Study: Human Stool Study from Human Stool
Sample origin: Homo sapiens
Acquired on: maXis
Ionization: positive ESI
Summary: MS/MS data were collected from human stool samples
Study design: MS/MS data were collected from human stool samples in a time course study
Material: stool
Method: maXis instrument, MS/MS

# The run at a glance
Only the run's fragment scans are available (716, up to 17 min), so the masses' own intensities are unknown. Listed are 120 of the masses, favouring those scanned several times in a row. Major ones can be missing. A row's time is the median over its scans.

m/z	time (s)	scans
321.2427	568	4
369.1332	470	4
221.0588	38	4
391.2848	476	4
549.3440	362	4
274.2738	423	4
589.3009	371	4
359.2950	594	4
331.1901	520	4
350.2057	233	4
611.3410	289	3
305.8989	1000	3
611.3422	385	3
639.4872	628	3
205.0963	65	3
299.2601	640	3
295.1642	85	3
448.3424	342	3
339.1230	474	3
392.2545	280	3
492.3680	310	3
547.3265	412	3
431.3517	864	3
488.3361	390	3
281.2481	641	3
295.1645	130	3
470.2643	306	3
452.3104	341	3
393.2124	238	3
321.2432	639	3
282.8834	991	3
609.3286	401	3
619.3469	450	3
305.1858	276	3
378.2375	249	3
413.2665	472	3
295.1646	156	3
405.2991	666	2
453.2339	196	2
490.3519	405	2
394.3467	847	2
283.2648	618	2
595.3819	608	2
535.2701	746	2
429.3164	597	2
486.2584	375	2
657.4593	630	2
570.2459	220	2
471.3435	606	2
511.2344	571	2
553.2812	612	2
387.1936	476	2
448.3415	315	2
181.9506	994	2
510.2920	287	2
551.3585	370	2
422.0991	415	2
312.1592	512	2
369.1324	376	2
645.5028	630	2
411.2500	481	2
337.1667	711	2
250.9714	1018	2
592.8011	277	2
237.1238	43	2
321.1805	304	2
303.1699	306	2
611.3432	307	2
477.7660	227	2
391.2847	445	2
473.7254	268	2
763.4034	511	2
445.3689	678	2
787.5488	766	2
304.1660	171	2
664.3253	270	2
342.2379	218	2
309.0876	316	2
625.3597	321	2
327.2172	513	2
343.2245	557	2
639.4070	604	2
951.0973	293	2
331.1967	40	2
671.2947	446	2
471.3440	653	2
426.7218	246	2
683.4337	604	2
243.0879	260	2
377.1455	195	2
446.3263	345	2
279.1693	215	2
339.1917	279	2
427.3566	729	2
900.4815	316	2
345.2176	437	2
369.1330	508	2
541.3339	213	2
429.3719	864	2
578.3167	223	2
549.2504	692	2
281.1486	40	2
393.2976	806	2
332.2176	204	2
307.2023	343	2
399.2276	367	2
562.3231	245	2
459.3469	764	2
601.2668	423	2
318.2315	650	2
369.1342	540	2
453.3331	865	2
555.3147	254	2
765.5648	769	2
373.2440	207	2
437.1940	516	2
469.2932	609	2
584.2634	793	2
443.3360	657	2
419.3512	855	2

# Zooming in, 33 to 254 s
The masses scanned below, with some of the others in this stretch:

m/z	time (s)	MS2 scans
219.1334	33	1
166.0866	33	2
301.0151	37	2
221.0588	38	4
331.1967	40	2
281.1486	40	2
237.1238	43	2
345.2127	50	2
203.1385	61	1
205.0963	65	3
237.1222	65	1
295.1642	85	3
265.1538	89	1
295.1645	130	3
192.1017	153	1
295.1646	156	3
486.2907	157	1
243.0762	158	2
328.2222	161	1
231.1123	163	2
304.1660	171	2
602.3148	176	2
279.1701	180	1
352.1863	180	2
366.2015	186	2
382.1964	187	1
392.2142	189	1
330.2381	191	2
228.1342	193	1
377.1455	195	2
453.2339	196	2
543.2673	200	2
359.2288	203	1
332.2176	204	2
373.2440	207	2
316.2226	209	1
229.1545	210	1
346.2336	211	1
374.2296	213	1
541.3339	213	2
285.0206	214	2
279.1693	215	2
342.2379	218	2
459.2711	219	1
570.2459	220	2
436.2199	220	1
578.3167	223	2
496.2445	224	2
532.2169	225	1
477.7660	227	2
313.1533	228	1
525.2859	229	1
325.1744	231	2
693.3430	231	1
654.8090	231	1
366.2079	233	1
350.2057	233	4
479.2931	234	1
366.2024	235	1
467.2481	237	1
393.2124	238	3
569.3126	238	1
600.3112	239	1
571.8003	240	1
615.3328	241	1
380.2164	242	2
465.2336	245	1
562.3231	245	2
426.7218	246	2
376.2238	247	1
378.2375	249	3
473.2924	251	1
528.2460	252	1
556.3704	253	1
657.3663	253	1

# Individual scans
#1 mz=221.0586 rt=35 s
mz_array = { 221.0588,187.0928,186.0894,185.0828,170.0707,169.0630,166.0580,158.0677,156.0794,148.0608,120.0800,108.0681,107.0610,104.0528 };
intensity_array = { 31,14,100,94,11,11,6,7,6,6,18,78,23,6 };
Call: C10H10ClN4+; most likely C10H9ClN4 as [M+H]+. No structure assigned.
Structure candidates for C10H9ClN4 [M+H]+, most likely first:
  4-N-(6-chloropyridazin-3-yl)benzene-1,4-diamine, Nc1ccc(Nc2ccc(Cl)nn2)cc1 28%
  4-N-(5-chloropyrimidin-2-yl)benzene-1,4-diamine, Nc1ccc(Nc2ncc(Cl)cn2)cc1 4%
  Nc1ccc(Nc2nccc(Cl)n2)cc1 (in silico) 3%
  not listed 65%
Peak formulas, by exact mass:
  107.0610 = C6H7N2+
  108.0681 = C6H8N2+•
  120.0800 = C8H10N+
  169.0630 = C10H7N3+•
  170.0707 = C10H8N3+
  185.0828 = C10H9N4+
  186.0894 = C10H10N4+•
  221.0588 = precursor

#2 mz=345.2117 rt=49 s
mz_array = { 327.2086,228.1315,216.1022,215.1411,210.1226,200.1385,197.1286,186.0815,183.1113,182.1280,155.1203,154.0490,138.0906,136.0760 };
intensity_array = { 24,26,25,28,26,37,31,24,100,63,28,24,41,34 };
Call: No annotation.

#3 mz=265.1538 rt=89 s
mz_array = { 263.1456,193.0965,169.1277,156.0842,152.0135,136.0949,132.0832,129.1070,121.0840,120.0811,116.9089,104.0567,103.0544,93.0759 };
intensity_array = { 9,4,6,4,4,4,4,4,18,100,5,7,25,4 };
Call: C14H21N2O3+; most likely C14H20N2O3 as [M+H]+. No structure assigned. Class: Carboxylic acids and derivatives.
Structure candidates for C14H20N2O3 [M+H]+, most likely first:
  Phenylalanylvaline, CC(C)C(NC(=O)C(N)Cc1ccccc1)C(=O)O 20%
  not listed 80%
Peak formulas, by exact mass:
  103.0544 = C8H7+
  120.0811 = C8H10N+
  193.0965 = C10H13N2O2+

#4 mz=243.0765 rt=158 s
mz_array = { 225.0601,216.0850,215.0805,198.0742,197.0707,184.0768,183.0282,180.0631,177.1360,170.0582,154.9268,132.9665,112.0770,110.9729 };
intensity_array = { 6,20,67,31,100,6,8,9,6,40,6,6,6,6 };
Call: Composition C13H11N2O3+; not identified further. A better scan would help confirm this.
Peak formulas, by exact mass:
  184.0768 = C12H10NO+
  197.0707 = C12H9N2O+
  215.0805 = C12H11N2O2+

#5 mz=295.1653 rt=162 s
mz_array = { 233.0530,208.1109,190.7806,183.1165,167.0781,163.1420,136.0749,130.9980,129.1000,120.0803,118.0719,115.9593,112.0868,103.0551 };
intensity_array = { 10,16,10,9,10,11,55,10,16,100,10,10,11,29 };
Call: Ion formula probably C15H23N2O4+.
Peak formulas, by exact mass:
  103.0551 = C8H7+
  120.0803 = C8H10N+
  136.0749 = C8H10NO+
  183.1165 = C14H15+
  208.1109 = C12H16O3+•

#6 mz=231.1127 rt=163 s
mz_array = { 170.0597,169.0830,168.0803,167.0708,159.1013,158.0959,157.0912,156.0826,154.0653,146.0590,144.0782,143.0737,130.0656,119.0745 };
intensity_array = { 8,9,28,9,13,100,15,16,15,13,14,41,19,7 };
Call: Likely Tetrahydroharman-3-carboxylic acid, CC1NC(C(=O)O)Cc2c1[nH]c1ccccc21 (C13H14N2O2, [M+H]+). A better scan would help confirm this.
Structure candidates for C13H14N2O2 [M+H]+, most likely first:
  Tetrahydroharman-3-carboxylic acid, CC1NC(C(=O)O)Cc2c1[nH]c1ccccc21 80%
  not listed 20%
Peak formulas, by exact mass:
  130.0656 = C9H8N+ indolylmethyl (quinolinium)
  143.0737 = C10H9N+•
  154.0653 = C11H8N+
  158.0959 = C11H12N+
  168.0803 = C12H10N+
  170.0597 = C11H8NO+

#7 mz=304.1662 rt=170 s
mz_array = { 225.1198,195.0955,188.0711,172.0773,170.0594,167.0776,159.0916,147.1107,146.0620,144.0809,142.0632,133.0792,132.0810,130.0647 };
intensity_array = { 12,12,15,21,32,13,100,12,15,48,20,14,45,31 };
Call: Ion formula probably C16H22N3O3+.
Peak formulas, by exact mass:
  130.0647 = C9H8N+
  132.0810 = C9H10N+
  144.0809 = C10H10N+
  159.0916 = C10H11N2+
  170.0594 = C11H8NO+
  188.0711 = C11H10NO2+

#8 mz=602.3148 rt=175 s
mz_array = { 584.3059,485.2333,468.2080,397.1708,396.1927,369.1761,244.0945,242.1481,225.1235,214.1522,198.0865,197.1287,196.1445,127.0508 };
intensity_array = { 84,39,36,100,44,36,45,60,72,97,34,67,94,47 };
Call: C25H44N7O10+; most likely C25H43N7O10 as [M+H]+. No structure assigned.
Peak formulas, by exact mass:
  127.0508 = C5H7N2O2+
  196.1445 = C10H18N3O+
  197.1287 = C10H17N2O2+
  225.1235 = C11H17N2O3+
  242.1481 = C9H18N6O2+•
  396.1927 = C22H26N3O4+
  485.2333 = C20H33N6O8+
  584.3059 = C25H42N7O9+

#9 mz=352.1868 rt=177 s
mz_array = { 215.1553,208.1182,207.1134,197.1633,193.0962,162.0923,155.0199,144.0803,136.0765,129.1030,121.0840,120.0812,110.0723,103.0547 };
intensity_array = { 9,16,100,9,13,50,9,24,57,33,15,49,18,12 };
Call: Ion formula probably C17H26N3O5+.
Structure candidates for C17H25N3O5 [M+H]+, most likely first:
  Tyr-Ala-Val, CC(NC(=O)C(N)Cc1ccc(O)cc1)C(=O)NC(C(=O)O)C(C)C 10%
  Phe-Ser-Val, CC(C)C(NC(=O)C(CO)NC(=O)C(N)Cc1ccccc1)C(=O)O 6%
  Ser-Phe-Val, CC(C)C(NC(=O)C(Cc1ccccc1)NC(=O)C(N)CO)C(=O)O 6%
  Ala-Tyr-Val, CC(N)C(=O)NC(Cc1ccc(O)cc1)C(=O)NC(C(=O)O)C(C)C 5%
  not listed 73%
Peak formulas, by exact mass:
  103.0547 = C8H7+
  110.0723 = C5H8N3+
  120.0812 = C8H10N+
  129.1030 = C6H13N2O+
  136.0765 = C8H10NO+
  144.0803 = C10H10N+
  162.0923 = C10H12NO+
  193.0962 = C10H13N2O2+
  207.1134 = C11H15N2O2+
  215.1553 = C14H19N2+

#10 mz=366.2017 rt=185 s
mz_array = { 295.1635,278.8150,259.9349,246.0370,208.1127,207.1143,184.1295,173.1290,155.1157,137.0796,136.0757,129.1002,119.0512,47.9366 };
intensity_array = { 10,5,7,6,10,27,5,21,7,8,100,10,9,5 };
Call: C18H28N3O5+; most likely C18H27N3O5 as [M+H]+. No structure assigned.
Structure candidates for C18H27N3O5 [M+H]+, most likely first:
  Tyr-Ala-Leu, CC(C)CC(NC(=O)C(C)NC(=O)C(N)Cc1ccc(O)cc1)C(=O)O 15%
  Ala-Tyr-Leu, CC(C)CC(NC(=O)C(Cc1ccc(O)cc1)NC(=O)C(C)N)C(=O)O 8%
  Tyr-Ala-Ile, CCC(C)C(NC(=O)C(C)NC(=O)C(N)Cc1ccc(O)cc1)C(=O)O 6%
  Ala-Tyr-Ile, CCC(C)C(NC(=O)C(Cc1ccc(O)cc1)NC(=O)C(C)N)C(=O)O 5%
  Tyr-Leu-Ala, CC(C)CC(NC(=O)C(N)Cc1ccc(O)cc1)C(=O)NC(C)C(=O)O 3%
  not listed 63%
Peak formulas, by exact mass:
  136.0757 = C8H10NO+
  173.1290 = C8H17N2O2+
  207.1143 = C11H15N2O2+
  208.1127 = C15H14N+

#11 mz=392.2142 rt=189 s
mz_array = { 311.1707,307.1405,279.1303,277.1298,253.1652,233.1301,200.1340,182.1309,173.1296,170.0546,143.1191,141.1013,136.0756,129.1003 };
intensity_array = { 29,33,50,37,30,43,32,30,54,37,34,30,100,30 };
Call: By mass alone: 143.1191 C7H15N2O+.

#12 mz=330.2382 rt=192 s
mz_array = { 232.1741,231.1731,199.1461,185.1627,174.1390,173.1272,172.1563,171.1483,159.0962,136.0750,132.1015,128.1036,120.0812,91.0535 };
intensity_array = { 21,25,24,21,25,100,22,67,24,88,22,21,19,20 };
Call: Ion formula probably C16H32N3O4+. A better scan would help confirm this.

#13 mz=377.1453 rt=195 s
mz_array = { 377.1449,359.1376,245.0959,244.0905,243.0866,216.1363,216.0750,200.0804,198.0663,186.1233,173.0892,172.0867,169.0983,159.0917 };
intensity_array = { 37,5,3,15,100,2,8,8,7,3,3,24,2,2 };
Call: [M+H]+ of C17H20N4O6. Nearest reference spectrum Riboflavin, Cc1cc2nc3c(=O)[nH]c(=O)nc-3n(CC(O)C(O)C(O)CO)c2cc1C; the fit is partial, so an isomer is as likely.
Peak formulas, by exact mass:
  172.0867 = C10H10N3+
  198.0663 = C11H8N3O+
  359.1376 = C17H19N4O5+
  377.1449 = precursor

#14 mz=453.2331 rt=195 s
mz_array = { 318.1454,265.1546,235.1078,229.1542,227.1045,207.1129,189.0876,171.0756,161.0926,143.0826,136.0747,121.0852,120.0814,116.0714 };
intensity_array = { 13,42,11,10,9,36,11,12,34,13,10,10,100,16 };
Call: C21H33N4O7+; most likely C21H32N4O7 as [M+H]+. No structure assigned.
Structure candidates for C21H32N4O7 [M+H]+, most likely first:
  CC(C)C(NC(=O)C(Cc1ccccc1)NC(=O)C(CO)NC(=O)C(N)C(C)O)C(=O)O (in silico) 21%
  not listed 79%
Peak formulas, by exact mass:
  116.0714 = C5H10NO2+
  120.0814 = C8H10N+
  136.0747 = C6H8N4+•
  143.0826 = C6H11N2O2+
  161.0926 = C6H13N2O3+
  171.0756 = C7H11N2O3+
  189.0876 = C7H13N2O4+
  207.1129 = C11H15N2O2+
  229.1542 = C11H21N2O3+
  235.1078 = C12H15N2O3+
  265.1546 = C14H21N2O3+
  318.1454 = C16H20N3O4+

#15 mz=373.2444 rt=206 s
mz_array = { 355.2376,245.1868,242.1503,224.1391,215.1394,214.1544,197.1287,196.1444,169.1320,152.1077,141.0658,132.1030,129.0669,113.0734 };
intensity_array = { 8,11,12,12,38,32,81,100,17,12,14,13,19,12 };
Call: [M+H]+ of C17H32N4O5; a weak lead is Gln-Ile-Leu, CCC(C)C(NC(=O)C(N)CCC(N)=O)C(=O)NC(CC(C)C)C(=O)O or something close to it.
Peak formulas, by exact mass:
  129.0669 = C5H9N2O2+
  132.1030 = C6H14NO2+
  141.0658 = C6H9N2O2+
  152.1077 = C9H14NO+
  196.1444 = C10H18N3O+
  197.1287 = C10H17N2O2+
  214.1544 = C10H20N3O2+
  215.1394 = C10H19N2O3+
  224.1391 = C11H18N3O2+
  242.1503 = C11H20N3O3+
  245.1868 = C12H25N2O3+

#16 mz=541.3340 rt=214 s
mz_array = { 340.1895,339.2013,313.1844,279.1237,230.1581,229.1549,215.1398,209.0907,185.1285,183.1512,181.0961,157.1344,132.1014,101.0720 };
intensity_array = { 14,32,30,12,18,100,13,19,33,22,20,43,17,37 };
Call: By mass alone: 157.1344 C8H17N2O+, 101.0720 C4H9N2O+.

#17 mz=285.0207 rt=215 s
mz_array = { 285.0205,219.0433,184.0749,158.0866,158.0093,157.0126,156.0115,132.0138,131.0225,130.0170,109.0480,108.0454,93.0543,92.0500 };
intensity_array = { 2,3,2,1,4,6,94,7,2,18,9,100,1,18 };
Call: Likely Sulfachloropyridazine, Nc1ccc(S(=O)(=O)Nc2ccc(Cl)nn2)cc1 (C10H9ClN4O2S, [M+H]+).
Structure candidates for C10H9ClN4O2S [M+H]+, most likely first:
  Sulfachloropyridazine, Nc1ccc(S(=O)(=O)Nc2ccc(Cl)nn2)cc1 90%
  Sulfaclozine, Nc1ccc(S(=O)(=O)Nc2cncc(Cl)n2)cc1 4%
  not listed 6%
Peak formulas, by exact mass:
  92.0500 = C6H6N+ (*c1ccc(N)cc1)
  108.0454 = C6H6NO+
  130.0170 = C4H5ClN3+ (*Nc1ccc(Cl)nn1)
  156.0115 = C6H6NO2S+ (*S(=O)(=O)c1ccc(N)cc1)
  285.0205 = precursor

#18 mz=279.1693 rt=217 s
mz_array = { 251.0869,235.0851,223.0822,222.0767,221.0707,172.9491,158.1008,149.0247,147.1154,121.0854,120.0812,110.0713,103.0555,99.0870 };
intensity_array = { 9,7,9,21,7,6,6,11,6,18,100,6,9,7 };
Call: C15H23N2O3+; most likely C15H22N2O3 as [M+H]+. No structure assigned. Class: Carboxylic acids and derivatives.
Peak formulas, by exact mass:
  120.0812 = C8H10N+

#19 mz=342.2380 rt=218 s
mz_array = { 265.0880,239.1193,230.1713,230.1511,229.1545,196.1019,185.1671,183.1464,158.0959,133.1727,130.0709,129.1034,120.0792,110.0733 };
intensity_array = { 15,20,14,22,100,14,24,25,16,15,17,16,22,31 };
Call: Composition C17H32N3O4+; not identified further. A better scan would help confirm this.

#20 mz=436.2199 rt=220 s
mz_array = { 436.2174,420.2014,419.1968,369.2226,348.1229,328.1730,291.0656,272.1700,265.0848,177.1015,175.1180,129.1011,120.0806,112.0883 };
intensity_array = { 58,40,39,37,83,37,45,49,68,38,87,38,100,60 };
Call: By mass alone: 120.0806 C8H10N+.

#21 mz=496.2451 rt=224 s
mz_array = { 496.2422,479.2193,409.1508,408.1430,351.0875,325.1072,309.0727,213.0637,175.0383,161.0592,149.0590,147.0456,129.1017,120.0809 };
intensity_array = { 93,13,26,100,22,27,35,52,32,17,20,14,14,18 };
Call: C27H34N3O6+; most likely C27H33N3O6 as [M+H]+. No structure assigned.
Structure candidates for C27H33N3O6 [M+H]+, most likely first:
  COc1ccc2cc1Oc1cc(cc(OC)c1O)C=CC(=O)NCCCCNCCCNC(=O)C=C2 7%
  COc1cc2cc(OC)c1C=CC(=O)NCCCCNCCCNC(=O)C=Cc1ccc(O)c(c1)O2 4%
  COc1cc2ccc1Oc1cc(cc(OC)c1O)C=CC(=O)NCCCCNCCCNC(=O)C=C2 (in silico) 4%
  not listed 85%
Peak formulas, by exact mass:
  120.0809 = C8H10N+
  129.1017 = C6H13N2O+
  149.0590 = C9H9O2+
  161.0592 = C10H9O2+
  175.0383 = C10H7O3+
  213.0637 = C9H11NO5+•
  325.1072 = C19H17O5+
  351.0875 = C20H15O6+
  408.1430 = C23H22NO6+
  409.1508 = C23H23NO6+•
  479.2193 = C27H31N2O6+
  496.2422 = precursor

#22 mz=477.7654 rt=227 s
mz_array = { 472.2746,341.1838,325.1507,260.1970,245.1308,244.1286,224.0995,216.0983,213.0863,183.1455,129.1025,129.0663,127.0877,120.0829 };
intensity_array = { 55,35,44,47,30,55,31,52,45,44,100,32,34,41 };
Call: By mass alone: 127.0877 C6H11N2O+.

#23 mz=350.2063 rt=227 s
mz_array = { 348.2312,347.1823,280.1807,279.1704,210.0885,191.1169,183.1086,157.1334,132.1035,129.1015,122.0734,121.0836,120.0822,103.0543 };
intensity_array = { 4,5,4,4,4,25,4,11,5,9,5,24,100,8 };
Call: Composition C18H28N3O4+; not identified further. A better scan would help confirm this.

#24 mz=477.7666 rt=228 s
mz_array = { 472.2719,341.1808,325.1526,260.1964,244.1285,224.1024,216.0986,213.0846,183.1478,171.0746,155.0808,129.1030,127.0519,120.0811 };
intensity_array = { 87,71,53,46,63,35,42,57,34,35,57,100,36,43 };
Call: By mass alone: 129.1030 C6H13N2O+, 120.0811 C8H10N+.

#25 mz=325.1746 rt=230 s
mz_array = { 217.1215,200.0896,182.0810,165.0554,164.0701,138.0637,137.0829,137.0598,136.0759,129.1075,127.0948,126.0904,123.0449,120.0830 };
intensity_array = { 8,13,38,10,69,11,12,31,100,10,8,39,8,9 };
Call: Ion formula probably C16H25N2O5+. This spectrum alone may not be enough to confirm it.
Peak formulas, by exact mass:
  123.0449 = C7H7O2+
  136.0759 = C8H10NO+
  137.0598 = C8H9O2+
  137.0829 = C8H11NO+•
  164.0701 = C9H10NO2+
  165.0554 = C9H9O3+
  182.0810 = C9H12NO3+
  217.1215 = C14H17O2+

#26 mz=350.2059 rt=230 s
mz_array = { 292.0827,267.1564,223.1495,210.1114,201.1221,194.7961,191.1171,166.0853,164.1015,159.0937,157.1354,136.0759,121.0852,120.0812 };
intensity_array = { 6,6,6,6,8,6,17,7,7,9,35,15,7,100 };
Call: C18H28N3O4+; most likely C18H27N3O4 as [M+H]+. No structure assigned.
Structure candidates for C18H27N3O4 [M+H]+, most likely first:
  Phe-Ala-Ile, CCC(C)C(NC(=O)C(C)NC(=O)C(N)Cc1ccccc1)C(=O)O 39%
  Leu-Ala-Phe, CC(C)CC(N)C(=O)NC(C)C(=O)NC(Cc1ccccc1)C(=O)O 5%
  Ala-Phe-Leu, CC(C)CC(NC(=O)C(Cc1ccccc1)NC(=O)C(C)N)C(=O)O 4%
  Ala-Leu-Phe, CC(C)CC(NC(=O)C(C)N)C(=O)NC(Cc1ccccc1)C(=O)O 3%
  not listed 49%
Peak formulas, by exact mass:
  120.0812 = C8H10N+
  136.0759 = C8H10NO+
  191.1171 = C11H15N2O+
  210.1114 = C11H16NO3+
  223.1495 = C17H19+

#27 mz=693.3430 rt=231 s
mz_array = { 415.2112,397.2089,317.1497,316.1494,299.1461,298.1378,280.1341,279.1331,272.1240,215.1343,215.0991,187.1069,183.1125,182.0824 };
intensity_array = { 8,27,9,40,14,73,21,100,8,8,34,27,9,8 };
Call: C32H49N6O11+; most likely C32H48N6O11 as [M+H]+. No structure assigned.
Structure candidates for C32H48N6O11 [M+H]+, most likely first:
  CC(C)C(NC(=O)C(N)CC(=O)O)C(=O)NC(C(=O)NC(C(=O)N1CCCC1C(=O)NC(Cc1ccc(O)cc1)C(=O)O)C(C)C)C(C)O (in silico) 20%
  not listed 80%
Peak formulas, by exact mass:
  182.0824 = C9H12NO3+
  183.1125 = C9H15N2O2+
  215.0991 = C4H15N4O6+
  272.1240 = C11H18N3O5+

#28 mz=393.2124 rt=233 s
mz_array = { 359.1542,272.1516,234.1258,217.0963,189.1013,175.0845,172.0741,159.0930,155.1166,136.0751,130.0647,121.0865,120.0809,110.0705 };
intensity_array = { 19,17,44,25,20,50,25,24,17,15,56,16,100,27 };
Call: Ion formula probably C19H29N4O5+. A better scan would help confirm this.
Structure candidates for C19H28N4O5 [M+H]+, most likely first:
  Gln-Val-Phe, CC(C)C(NC(=O)C(N)CCC(N)=O)C(=O)NC(Cc1ccccc1)C(=O)O 7%
  Asn-Ile-Phe, CCC(C)C(NC(=O)C(N)CC(N)=O)C(=O)NC(Cc1ccccc1)C(=O)O 4%
  Leu-Asn-Phe, CC(C)CC(N)C(=O)NC(CC(N)=O)C(=O)NC(Cc1ccccc1)C(=O)O 3%
  not listed 86%
Peak formulas, by exact mass:
  110.0705 = C5H8N3+
  120.0809 = C8H10N+
  130.0647 = C9H8N+
  136.0751 = C8H10NO+
  189.1013 = C11H13N2O+
  217.0963 = C12H13N2O2+
  234.1258 = C14H18O3+•
  272.1516 = C16H20N2O2+•

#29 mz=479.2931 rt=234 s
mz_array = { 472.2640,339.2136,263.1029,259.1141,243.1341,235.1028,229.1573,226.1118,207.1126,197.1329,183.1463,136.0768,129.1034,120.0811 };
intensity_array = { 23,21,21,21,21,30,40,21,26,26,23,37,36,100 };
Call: By mass alone: 136.0768 C8H10NO+, 129.1034 C6H13N2O+, 120.0811 C8H10N+.

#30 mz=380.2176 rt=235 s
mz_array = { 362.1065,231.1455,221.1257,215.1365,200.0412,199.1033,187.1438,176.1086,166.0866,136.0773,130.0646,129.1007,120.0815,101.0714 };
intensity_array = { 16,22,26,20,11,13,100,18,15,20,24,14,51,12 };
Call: C19H30N3O5+; most likely C19H29N3O5 as [M+H]+. No structure assigned.
Structure candidates for C19H29N3O5 [M+H]+, most likely first:
  Thr-Leu-Phe, CC(C)CC(NC(=O)C(N)C(C)O)C(=O)NC(Cc1ccccc1)C(=O)O 14%
  Leu-Thr-Phe, CC(C)CC(N)C(=O)NC(C(=O)NC(Cc1ccccc1)C(=O)O)C(C)O 9%
  Thr-Ile-Phe, CCC(C)C(NC(=O)C(N)C(C)O)C(=O)NC(Cc1ccccc1)C(=O)O 9%
  Thr-Phe-Leu, CC(C)CC(NC(=O)C(Cc1ccccc1)NC(=O)C(N)C(C)O)C(=O)O 4%
  Phe-Thr-Leu, CC(C)CC(NC(=O)C(NC(=O)C(N)Cc1ccccc1)C(C)O)C(=O)O 4%
  not listed 60%
Peak formulas, by exact mass:
  101.0714 = C4H9N2O+
  120.0815 = C8H10N+
  130.0646 = C9H8N+
  166.0866 = C9H12NO2+
  187.1438 = C9H19N2O2+

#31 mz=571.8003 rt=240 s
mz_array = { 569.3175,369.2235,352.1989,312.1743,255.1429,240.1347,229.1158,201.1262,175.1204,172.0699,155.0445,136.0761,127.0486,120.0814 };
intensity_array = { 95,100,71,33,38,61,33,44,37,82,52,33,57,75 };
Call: By mass alone: 155.0445 C6H7N2O3+, 136.0761 C8H10NO+, 120.0814 C8H10N+.

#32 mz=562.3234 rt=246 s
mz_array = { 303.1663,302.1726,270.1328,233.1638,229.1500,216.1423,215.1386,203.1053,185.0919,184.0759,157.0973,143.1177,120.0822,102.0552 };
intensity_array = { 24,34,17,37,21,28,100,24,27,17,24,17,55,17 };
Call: By mass alone: 102.0552 C4H8NO2+.

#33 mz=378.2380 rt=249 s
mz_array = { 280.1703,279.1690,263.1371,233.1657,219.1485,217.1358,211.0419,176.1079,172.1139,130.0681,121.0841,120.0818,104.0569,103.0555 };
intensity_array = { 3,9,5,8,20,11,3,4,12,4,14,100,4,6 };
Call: C20H32N3O4+; most likely C20H31N3O4 as [M+H]+. No structure assigned.
Structure candidates for C20H31N3O4 [M+H]+, most likely first:
  Phe-Val-Ile, CCC(C)C(NC(=O)C(NC(=O)C(N)Cc1ccccc1)C(C)C)C(=O)O 5%
  Phe-Leu-Val, CC(C)CC(NC(=O)C(N)Cc1ccccc1)C(=O)NC(C(=O)O)C(C)C 5%
  Phe-Ile-Val, CCC(C)C(NC(=O)C(N)Cc1ccccc1)C(=O)NC(C(=O)O)C(C)C 4%
  not listed 86%
Peak formulas, by exact mass:
  120.0818 = C8H10N+
  219.1485 = C13H19N2O+
  233.1657 = C14H21N2O+
  279.1690 = C15H23N2O3+

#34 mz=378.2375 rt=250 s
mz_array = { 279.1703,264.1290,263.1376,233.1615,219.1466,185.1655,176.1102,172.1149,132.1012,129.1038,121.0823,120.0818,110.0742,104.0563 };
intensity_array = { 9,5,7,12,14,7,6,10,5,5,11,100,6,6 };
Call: C20H32N3O4+; most likely C20H31N3O4 as [M+H]+. No structure assigned.
Structure candidates for C20H31N3O4 [M+H]+, most likely first:
  Phe-Val-Ile, CCC(C)C(NC(=O)C(NC(=O)C(N)Cc1ccccc1)C(C)C)C(=O)O 20%
  Phe-Ile-Val, CCC(C)C(NC(=O)C(N)Cc1ccccc1)C(=O)NC(C(=O)O)C(C)C 8%
  Phe-Val-Leu, CC(C)CC(NC(=O)C(NC(=O)C(N)Cc1ccccc1)C(C)C)C(=O)O 7%
  Val-Phe-Ile, CCC(C)C(NC(=O)C(Cc1ccccc1)NC(=O)C(N)C(C)C)C(=O)O 6%
  Phe-Leu-Val, CC(C)CC(NC(=O)C(N)Cc1ccccc1)C(=O)NC(C(=O)O)C(C)C 5%
  not listed 54%
Peak formulas, by exact mass:
  120.0818 = C8H10N+
  132.1012 = C6H14NO2+
  185.1655 = C10H21N2O+
  263.1376 = C14H19N2O3+
  279.1703 = C15H23N2O3+

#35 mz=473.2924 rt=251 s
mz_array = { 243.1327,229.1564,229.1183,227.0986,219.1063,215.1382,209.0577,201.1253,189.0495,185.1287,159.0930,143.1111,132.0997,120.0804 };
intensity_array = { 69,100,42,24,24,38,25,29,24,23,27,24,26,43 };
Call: By mass alone: 120.0804 C8H10N+.

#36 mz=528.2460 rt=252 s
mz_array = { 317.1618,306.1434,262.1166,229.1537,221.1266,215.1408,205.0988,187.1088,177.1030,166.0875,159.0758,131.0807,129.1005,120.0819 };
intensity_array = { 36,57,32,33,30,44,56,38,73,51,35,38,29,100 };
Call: By mass alone: 166.0875 C9H12NO2+, 159.0758 C6H11N2O3+, 131.0807 C5H11N2O2+, 120.0819 C8H10N+.

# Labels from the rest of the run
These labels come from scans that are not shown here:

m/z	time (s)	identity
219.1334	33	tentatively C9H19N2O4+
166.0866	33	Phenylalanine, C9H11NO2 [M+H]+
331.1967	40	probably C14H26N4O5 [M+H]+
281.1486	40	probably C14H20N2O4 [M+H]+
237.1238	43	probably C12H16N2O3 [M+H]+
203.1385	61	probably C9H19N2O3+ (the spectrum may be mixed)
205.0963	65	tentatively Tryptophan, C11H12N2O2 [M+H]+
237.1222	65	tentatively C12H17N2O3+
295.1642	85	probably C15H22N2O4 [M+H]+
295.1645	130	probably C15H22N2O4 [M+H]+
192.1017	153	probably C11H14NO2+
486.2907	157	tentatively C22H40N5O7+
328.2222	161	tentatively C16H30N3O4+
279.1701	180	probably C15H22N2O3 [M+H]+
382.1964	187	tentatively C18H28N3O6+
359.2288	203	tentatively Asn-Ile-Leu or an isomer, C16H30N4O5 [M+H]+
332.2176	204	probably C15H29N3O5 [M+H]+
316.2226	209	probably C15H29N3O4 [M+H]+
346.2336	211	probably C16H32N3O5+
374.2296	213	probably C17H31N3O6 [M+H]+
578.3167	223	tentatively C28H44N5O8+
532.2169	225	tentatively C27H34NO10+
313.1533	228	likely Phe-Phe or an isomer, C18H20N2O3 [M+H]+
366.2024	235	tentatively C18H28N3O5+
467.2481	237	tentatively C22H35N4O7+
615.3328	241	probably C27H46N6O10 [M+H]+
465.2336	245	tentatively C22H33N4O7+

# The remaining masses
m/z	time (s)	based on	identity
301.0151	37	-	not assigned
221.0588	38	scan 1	probably C10H9ClN4 [M+H]+
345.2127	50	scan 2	not assigned
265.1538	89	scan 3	probably C14H20N2O3 [M+H]+
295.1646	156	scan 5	tentatively C15H23N2O4+
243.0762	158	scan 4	probably C13H11N2O3+
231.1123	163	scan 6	likely Tetrahydroharman-3-carboxylic acid, C13H14N2O2 [M+H]+
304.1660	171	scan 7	tentatively C16H22N3O3+
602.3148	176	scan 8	probably C25H43N7O10 [M+H]+
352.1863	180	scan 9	tentatively C17H26N3O5+
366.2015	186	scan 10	probably C18H27N3O5 [M+H]+
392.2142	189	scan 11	not assigned
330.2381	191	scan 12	tentatively C16H32N3O4+
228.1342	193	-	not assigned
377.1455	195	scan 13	tentatively Riboflavin or an isomer, C17H20N4O6 [M+H]+
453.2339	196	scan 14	probably C21H32N4O7 [M+H]+
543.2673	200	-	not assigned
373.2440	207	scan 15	tentatively Gln-Ile-Leu or an isomer, C17H32N4O5 [M+H]+
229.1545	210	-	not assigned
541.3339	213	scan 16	not assigned
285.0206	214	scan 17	likely Sulfachloropyridazine, C10H9ClN4O2S [M+H]+, often an added standard
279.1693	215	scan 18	probably C15H22N2O3 [M+H]+
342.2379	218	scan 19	probably C17H32N3O4+
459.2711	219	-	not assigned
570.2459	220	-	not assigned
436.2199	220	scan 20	not assigned
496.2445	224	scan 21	probably C27H33N3O6 [M+H]+
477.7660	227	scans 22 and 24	not assigned
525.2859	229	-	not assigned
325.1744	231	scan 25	tentatively C16H25N2O5+
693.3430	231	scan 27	probably C32H48N6O11 [M+H]+
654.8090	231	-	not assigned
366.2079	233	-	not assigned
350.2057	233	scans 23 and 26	probably C18H27N3O4 [M+H]+
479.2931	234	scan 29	not assigned
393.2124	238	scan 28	tentatively C19H29N4O5+
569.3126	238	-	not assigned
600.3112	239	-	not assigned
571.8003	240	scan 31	not assigned
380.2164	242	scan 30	probably C19H29N3O5 [M+H]+
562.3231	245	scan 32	not assigned
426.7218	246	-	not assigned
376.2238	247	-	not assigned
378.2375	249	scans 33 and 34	probably C20H31N3O4 [M+H]+
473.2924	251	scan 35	not assigned
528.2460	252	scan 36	not assigned
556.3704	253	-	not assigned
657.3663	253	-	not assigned